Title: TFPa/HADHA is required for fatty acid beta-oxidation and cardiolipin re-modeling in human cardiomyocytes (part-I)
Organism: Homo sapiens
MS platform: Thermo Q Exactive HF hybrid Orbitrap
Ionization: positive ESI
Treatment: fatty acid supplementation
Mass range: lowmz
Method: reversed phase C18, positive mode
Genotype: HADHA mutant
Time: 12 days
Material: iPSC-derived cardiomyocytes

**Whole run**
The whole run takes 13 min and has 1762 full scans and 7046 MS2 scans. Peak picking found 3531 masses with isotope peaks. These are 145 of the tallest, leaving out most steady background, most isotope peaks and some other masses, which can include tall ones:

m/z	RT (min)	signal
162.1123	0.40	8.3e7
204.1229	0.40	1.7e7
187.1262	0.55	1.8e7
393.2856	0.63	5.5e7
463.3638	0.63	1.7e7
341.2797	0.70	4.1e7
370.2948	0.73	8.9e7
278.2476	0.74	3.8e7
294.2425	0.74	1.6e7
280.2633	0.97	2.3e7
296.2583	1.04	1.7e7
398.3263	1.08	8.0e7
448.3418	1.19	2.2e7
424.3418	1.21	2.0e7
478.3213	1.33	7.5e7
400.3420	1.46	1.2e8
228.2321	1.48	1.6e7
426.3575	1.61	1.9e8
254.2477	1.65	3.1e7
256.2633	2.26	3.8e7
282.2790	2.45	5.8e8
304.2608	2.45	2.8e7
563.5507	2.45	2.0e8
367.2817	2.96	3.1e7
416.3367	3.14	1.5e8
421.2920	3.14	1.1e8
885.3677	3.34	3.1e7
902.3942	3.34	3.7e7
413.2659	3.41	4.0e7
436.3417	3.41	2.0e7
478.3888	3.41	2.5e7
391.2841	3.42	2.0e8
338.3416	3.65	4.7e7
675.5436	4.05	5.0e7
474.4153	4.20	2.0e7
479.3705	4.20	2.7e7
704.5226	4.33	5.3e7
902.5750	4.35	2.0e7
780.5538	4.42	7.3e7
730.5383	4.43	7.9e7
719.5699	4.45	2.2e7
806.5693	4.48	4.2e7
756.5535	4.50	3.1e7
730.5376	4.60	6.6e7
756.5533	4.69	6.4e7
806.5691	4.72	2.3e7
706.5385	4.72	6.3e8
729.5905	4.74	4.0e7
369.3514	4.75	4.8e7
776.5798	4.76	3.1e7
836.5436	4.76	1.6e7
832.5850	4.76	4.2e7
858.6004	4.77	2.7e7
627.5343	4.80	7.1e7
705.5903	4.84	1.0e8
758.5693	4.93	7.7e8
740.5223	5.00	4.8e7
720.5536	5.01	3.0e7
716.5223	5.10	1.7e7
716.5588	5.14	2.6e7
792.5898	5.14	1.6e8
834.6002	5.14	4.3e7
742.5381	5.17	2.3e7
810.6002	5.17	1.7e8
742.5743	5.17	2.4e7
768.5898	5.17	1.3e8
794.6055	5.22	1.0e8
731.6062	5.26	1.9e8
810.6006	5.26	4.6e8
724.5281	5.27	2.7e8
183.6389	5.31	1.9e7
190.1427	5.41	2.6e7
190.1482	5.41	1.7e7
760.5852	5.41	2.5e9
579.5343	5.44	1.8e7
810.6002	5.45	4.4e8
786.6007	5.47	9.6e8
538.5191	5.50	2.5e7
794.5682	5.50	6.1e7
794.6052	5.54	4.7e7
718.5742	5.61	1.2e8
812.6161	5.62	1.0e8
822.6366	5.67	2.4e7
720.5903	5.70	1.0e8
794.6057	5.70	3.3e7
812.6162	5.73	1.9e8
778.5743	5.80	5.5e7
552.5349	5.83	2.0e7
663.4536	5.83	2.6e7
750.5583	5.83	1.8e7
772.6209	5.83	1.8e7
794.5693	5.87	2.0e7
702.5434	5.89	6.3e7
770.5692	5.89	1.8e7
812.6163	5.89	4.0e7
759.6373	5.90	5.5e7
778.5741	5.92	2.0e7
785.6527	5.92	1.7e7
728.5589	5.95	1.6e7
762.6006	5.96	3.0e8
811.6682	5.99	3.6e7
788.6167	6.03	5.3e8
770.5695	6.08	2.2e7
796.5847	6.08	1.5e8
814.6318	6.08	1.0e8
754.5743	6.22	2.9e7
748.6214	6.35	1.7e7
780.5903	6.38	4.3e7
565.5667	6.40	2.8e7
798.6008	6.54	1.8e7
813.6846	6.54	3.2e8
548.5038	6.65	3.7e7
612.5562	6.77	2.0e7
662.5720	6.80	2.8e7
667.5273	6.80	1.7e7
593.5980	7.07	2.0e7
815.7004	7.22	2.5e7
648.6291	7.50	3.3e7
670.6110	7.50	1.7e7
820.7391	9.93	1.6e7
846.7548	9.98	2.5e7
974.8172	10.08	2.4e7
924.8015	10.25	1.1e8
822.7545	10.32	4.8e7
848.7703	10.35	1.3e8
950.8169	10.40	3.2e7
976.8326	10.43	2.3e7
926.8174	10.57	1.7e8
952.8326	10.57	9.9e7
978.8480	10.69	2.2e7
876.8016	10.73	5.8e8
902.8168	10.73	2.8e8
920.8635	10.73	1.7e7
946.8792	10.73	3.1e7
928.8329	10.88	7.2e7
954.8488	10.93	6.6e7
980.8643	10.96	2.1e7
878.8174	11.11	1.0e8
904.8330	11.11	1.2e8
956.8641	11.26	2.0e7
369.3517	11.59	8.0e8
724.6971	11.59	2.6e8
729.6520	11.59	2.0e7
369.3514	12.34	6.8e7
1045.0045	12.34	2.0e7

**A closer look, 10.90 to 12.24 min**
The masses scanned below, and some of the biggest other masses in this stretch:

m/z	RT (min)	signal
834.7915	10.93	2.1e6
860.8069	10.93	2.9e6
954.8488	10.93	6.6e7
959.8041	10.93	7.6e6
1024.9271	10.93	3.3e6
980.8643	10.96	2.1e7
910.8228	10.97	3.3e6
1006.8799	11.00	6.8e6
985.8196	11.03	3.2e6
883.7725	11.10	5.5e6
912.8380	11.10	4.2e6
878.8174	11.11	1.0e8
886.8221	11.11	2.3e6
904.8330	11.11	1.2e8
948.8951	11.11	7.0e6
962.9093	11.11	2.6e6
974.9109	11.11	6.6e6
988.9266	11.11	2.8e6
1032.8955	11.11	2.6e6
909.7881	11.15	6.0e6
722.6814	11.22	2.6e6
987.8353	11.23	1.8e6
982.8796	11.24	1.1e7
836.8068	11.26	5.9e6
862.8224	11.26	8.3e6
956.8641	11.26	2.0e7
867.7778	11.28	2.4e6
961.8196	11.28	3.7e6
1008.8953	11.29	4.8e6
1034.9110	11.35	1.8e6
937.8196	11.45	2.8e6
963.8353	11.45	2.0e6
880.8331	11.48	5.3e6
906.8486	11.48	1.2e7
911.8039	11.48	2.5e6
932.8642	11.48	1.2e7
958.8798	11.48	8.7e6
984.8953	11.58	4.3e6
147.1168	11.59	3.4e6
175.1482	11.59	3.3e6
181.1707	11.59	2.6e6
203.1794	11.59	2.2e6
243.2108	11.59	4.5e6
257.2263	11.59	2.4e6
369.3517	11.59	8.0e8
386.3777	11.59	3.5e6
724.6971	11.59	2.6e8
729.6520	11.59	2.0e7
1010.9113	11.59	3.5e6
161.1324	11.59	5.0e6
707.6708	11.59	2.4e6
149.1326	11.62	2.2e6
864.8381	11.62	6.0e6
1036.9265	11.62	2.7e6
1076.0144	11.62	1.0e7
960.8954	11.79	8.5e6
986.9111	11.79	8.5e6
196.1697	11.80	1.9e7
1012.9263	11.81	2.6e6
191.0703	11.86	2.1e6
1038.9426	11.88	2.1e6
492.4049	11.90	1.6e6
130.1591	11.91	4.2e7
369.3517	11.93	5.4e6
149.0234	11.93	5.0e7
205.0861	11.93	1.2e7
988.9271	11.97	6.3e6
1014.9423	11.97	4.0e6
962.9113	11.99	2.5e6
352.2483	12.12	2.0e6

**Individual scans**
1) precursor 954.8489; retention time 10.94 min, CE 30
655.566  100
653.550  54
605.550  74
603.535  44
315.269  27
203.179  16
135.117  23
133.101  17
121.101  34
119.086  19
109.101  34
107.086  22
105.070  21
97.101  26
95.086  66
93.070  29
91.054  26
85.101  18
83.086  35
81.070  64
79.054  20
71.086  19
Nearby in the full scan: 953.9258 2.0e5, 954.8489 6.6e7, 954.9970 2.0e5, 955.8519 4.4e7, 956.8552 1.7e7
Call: triacylglycerol; TG 58:5; C61H108O6; [M+NH4]+. Sum composition; the individual chains are not resolved.

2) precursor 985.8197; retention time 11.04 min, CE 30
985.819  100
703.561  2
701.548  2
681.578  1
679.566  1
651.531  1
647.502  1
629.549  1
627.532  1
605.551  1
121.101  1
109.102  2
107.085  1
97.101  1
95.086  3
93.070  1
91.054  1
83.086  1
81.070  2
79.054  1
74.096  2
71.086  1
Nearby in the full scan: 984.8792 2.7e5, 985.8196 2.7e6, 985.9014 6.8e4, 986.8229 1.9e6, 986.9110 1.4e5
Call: Ion formula probably C63H110NaO6+.

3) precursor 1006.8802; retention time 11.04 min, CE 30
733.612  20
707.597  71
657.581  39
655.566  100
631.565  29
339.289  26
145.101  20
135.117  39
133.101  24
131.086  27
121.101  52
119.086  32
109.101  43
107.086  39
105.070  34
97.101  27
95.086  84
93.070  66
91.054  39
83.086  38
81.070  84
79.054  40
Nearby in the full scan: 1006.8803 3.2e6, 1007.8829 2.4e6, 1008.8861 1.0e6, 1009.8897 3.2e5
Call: Lipid: TG 62:7 (C65H112O6, [M+NH4]+). Only the total of carbons and double bonds is known.

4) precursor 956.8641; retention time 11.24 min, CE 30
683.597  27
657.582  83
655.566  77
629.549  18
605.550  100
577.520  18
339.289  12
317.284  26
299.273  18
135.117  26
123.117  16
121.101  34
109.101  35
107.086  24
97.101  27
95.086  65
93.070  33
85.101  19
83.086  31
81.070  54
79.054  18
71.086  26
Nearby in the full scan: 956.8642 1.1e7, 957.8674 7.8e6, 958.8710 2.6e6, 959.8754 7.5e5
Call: Lipid: TG 58:4 (C61H110O6, [M+NH4]+).

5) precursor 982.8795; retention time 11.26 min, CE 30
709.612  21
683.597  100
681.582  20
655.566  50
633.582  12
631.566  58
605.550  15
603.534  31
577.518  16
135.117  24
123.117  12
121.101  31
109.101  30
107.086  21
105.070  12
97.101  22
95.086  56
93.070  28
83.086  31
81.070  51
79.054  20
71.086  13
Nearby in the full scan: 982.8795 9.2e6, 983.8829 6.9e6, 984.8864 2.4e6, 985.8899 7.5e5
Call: Lipid: TG 60:5 (C63H112O6, [M+NH4]+). Only the total of carbons and double bonds is known.

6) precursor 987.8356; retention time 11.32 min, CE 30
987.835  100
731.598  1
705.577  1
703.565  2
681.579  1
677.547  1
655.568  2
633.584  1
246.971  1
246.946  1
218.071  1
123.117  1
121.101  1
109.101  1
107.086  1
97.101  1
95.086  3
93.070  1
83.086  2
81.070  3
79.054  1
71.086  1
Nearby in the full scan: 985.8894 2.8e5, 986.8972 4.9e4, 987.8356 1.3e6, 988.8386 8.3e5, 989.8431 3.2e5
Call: Appears at about the same time as scan 5, and the two masses fit one molecule, C63H112O6, as [M+NH4]+ there and [M+Na]+ here. So this ion is probably C63H112NaO6+.

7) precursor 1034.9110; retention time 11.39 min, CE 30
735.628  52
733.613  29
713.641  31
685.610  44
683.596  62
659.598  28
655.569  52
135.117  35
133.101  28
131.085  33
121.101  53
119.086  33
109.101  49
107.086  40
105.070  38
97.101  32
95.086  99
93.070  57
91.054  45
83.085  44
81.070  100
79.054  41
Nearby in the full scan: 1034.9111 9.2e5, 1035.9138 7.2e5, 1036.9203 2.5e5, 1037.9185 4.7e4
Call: Ion formula probably C67H120NO6+.

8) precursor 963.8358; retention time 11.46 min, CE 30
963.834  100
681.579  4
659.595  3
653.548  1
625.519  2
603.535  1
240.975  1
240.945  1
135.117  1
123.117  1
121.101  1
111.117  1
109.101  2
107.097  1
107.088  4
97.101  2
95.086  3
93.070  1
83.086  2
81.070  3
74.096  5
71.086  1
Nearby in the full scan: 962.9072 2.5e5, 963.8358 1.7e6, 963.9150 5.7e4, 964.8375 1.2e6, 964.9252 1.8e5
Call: The ion is C61H112NaO6+. Confidence 0.97.

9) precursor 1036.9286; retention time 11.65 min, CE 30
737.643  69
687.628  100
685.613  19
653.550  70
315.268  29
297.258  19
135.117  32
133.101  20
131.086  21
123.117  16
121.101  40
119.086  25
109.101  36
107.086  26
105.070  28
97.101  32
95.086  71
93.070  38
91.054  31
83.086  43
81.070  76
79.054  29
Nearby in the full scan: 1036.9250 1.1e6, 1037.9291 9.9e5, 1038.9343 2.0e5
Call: Ion formula probably C67H122NO6+.

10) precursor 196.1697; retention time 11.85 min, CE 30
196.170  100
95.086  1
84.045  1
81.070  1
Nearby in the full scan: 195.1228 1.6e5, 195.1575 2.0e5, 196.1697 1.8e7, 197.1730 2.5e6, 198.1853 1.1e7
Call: The ion is C12H22NO+. Confidence 1.00.

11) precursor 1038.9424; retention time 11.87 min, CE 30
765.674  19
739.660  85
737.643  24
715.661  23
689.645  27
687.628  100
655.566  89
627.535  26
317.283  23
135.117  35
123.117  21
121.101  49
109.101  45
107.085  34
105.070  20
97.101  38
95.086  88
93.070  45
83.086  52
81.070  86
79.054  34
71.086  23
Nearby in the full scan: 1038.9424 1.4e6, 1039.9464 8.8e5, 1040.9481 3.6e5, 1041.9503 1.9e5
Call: The ion is C67H124NO6+. Confidence 0.99.

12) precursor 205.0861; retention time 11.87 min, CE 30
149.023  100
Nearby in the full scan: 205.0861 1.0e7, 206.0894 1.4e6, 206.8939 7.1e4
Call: The ion is C12H13O3+. Confidence 0.96.

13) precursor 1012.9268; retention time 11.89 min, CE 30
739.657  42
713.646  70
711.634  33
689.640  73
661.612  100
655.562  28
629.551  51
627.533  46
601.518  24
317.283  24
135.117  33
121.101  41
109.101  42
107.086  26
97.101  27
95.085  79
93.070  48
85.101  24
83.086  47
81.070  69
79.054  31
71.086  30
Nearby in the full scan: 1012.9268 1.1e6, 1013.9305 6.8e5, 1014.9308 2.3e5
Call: Level 3: TG 62:4 | C65H118O6 | [M+NH4]+.

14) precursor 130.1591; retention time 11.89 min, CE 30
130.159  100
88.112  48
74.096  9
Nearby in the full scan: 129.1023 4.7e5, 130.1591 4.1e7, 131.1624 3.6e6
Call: The ion is C8H20N+. Confidence 1.00.

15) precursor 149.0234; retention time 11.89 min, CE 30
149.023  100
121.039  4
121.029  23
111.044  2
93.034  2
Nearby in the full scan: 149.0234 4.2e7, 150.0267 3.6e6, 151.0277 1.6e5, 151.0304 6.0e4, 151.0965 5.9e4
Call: The ion is C8H5O3+. Confidence 1.00.

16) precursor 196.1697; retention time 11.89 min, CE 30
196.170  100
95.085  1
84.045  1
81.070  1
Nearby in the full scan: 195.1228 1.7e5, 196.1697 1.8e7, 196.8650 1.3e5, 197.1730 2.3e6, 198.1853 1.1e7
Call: The ion is C12H22NO+. Confidence 1.00.

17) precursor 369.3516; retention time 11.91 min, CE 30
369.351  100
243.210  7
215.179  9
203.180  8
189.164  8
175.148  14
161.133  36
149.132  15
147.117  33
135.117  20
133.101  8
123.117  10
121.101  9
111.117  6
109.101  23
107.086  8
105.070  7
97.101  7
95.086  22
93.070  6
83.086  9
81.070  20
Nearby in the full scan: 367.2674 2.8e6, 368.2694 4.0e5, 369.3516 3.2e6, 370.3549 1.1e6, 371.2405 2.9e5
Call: The ion is C27H45+. Confidence 1.00.

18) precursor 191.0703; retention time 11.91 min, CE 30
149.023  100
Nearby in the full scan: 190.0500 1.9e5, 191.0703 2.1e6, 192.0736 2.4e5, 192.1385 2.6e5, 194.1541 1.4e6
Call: The ion is C11H11O3+. Confidence 0.99.
Structure candidates for C11H12O4 [M+H-H2O]+, most likely first:
2-propoxycarbonylbenzoic acid, CCCOC(=O)c1ccccc1C(=O)O: 0.40
none of these: 0.60

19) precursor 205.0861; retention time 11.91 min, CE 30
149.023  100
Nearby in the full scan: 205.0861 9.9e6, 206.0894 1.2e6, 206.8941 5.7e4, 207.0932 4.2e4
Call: The ion is C12H13O3+. Confidence 0.97.

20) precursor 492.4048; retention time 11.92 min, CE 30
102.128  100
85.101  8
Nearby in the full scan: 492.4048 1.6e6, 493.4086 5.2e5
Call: Ion formula probably C30H54NO4+. Confidence 0.69.

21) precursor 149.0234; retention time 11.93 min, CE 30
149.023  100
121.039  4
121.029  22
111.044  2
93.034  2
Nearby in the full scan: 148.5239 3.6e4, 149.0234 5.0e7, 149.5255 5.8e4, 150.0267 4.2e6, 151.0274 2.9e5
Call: The ion is C8H5O3+. Confidence 1.00.

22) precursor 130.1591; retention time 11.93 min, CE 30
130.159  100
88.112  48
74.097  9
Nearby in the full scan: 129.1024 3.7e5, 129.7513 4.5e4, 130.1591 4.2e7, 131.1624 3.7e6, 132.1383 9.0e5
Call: The ion is C8H20N+. Confidence 1.00.

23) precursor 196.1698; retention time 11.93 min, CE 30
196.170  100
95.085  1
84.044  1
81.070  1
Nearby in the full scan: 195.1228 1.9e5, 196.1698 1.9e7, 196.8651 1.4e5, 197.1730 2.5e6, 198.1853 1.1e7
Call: The ion is C12H22NO+. Confidence 1.00.

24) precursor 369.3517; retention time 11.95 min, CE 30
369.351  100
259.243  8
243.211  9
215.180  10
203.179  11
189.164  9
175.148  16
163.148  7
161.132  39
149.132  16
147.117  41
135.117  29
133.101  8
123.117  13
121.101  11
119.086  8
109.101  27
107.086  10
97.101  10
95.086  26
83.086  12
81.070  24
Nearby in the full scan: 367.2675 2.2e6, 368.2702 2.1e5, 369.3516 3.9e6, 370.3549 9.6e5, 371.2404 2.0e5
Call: The ion is C27H45+. Confidence 1.00.

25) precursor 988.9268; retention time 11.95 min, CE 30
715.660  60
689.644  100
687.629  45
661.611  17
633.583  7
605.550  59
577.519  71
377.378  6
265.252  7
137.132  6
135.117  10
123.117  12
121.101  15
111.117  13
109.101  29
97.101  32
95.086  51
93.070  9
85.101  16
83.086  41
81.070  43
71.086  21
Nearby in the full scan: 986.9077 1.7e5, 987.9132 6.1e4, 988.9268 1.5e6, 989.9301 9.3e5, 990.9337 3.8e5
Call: Lipid: TG 60:2 (C63H118O6, [M+NH4]+). Only the total of carbons and double bonds is known.

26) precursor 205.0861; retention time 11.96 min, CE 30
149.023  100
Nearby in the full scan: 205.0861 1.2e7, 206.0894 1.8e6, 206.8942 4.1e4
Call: The ion is C12H13O3+. Confidence 0.99.

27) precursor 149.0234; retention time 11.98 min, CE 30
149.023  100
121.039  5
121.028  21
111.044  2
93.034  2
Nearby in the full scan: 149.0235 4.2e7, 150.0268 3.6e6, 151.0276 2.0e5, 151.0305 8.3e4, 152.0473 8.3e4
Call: The ion is C8H5O3+. Confidence 1.00.

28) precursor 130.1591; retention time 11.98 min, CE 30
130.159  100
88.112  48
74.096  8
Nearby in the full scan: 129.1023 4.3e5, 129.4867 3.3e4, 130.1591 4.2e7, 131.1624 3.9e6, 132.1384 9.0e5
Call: The ion is C8H20N+. Confidence 1.00. Likely class: Organonitrogen compounds.

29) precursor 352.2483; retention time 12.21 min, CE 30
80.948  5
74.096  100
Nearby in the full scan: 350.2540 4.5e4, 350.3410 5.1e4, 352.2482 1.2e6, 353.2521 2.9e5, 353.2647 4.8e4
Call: Ion formula probably C20H34NO4+. Confidence 0.74.

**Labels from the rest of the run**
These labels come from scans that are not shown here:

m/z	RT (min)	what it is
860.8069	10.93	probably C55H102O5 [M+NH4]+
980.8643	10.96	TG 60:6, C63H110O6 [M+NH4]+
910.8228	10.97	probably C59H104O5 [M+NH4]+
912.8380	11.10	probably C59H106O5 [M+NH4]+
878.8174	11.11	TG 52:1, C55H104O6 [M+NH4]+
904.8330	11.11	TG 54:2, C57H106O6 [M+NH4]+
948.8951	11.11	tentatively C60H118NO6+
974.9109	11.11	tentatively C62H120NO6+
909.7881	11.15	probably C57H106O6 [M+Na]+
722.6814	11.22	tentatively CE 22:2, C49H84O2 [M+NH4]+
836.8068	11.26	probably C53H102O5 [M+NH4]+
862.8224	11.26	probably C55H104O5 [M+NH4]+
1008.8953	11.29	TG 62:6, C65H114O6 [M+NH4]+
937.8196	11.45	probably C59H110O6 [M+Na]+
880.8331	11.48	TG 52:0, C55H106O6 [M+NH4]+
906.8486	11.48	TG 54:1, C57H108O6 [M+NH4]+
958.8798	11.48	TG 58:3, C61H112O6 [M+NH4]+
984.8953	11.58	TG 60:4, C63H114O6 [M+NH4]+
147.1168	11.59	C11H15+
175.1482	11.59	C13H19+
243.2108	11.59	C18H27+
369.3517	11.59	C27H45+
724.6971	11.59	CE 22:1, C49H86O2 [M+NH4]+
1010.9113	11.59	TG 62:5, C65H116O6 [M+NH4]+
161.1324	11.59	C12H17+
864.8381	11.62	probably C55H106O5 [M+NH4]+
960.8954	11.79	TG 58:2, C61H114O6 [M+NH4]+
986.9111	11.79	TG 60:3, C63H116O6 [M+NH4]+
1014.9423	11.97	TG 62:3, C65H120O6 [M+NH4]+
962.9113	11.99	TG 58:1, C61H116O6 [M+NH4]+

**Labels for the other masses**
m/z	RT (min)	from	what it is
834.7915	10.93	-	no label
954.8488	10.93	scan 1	TG 58:5, C61H108O6 [M+NH4]+
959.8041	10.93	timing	probably [M+Na]+ of the molecule that gives 954.8488 (TG 58:5)
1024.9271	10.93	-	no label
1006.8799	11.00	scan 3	TG 62:7, C65H112O6 [M+NH4]+
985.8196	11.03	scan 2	tentatively C63H110NaO6+
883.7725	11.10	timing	probably [M+Na]+ of the molecule that gives 878.8174 (TG 52:1)
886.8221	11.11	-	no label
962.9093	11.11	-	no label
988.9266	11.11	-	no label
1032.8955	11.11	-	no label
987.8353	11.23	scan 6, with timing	probably [M+Na]+ of the molecule that gives 982.8796 (TG 60:5)
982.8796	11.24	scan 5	TG 60:5, C63H112O6 [M+NH4]+
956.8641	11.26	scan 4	TG 58:4, C61H110O6 [M+NH4]+
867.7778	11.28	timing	probably [M+Na]+ of the molecule that gives 862.8224 (C55H104O5)
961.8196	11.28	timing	probably [M+Na]+ of the molecule that gives 956.8641 (TG 58:4)
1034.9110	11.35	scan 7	tentatively C67H120NO6+
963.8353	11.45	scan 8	C61H112NaO6+
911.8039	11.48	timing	probably [M+Na]+ of the molecule that gives 906.8486 (TG 54:1)
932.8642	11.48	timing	probably [M+NH4]+ of the molecule that gives 937.8196 (C59H110O6)
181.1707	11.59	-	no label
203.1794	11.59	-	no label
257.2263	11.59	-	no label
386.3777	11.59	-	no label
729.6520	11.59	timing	probably [M+Na]+ of the molecule that gives 724.6971 (CE 22:1)
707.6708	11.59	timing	probably [M+H]+ of the molecule that gives 724.6971 (CE 22:1)
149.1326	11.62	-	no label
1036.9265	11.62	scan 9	tentatively C67H122NO6+
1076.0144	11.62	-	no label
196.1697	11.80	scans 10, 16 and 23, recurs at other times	C12H22NO+ (perhaps background, or a peak's tail)
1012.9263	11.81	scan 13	TG 62:4, C65H118O6 [M+NH4]+
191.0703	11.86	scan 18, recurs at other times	C11H11O3+ (perhaps background, or a peak's tail)
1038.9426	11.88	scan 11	C67H124NO6+
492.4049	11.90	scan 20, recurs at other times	tentatively C30H54NO4+ (perhaps background, or a peak's tail)
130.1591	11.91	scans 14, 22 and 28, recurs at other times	C8H20N+ (perhaps background, or a peak's tail)
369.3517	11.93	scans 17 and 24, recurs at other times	C27H45+ (perhaps background, or a peak's tail)
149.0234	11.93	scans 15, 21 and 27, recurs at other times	C8H5O3+ (perhaps background, or a peak's tail)
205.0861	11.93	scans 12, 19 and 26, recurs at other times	C12H13O3+ (perhaps background, or a peak's tail)
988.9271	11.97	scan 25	TG 60:2, C63H118O6 [M+NH4]+
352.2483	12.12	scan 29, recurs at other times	tentatively C20H34NO4+ (perhaps background, or a peak's tail)

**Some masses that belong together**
- At 10.93 min, 2 masses probably come from one molecule, TG 58:5 (C61H108O6): 954.8488 [M+NH4]+ and 959.8041 [M+Na]+.
- At 11.11 min, 2 masses probably come from one molecule, TG 52:1 (C55H104O6): 878.8174 [M+NH4]+ and 883.7725 [M+Na]+.
- At 11.24 min, 2 masses probably come from one molecule, TG 60:5 (C63H112O6): 982.8796 [M+NH4]+ and 987.8353 [M+Na]+.
- At 11.26 min, 2 masses probably come from one molecule, TG 58:4 (C61H110O6): 956.8641 [M+NH4]+ and 961.8196 [M+Na]+.
- At 11.26 min, 2 masses probably come from one molecule, C55H104O5: 862.8224 [M+NH4]+ and 867.7778 [M+Na]+.
- At 11.45 min, 2 masses probably come from one molecule, C59H110O6: 937.8196 [M+Na]+ and 932.8642 [M+NH4]+.
- At 11.48 min, 2 masses probably come from one molecule, TG 54:1 (C57H108O6): 906.8486 [M+NH4]+ and 911.8039 [M+Na]+.
- At 11.59 min, 3 masses probably come from one molecule, CE 22:1 (C49H86O2): 724.6971 [M+NH4]+, 707.6708 [M+H]+ and 729.6520 [M+Na]+.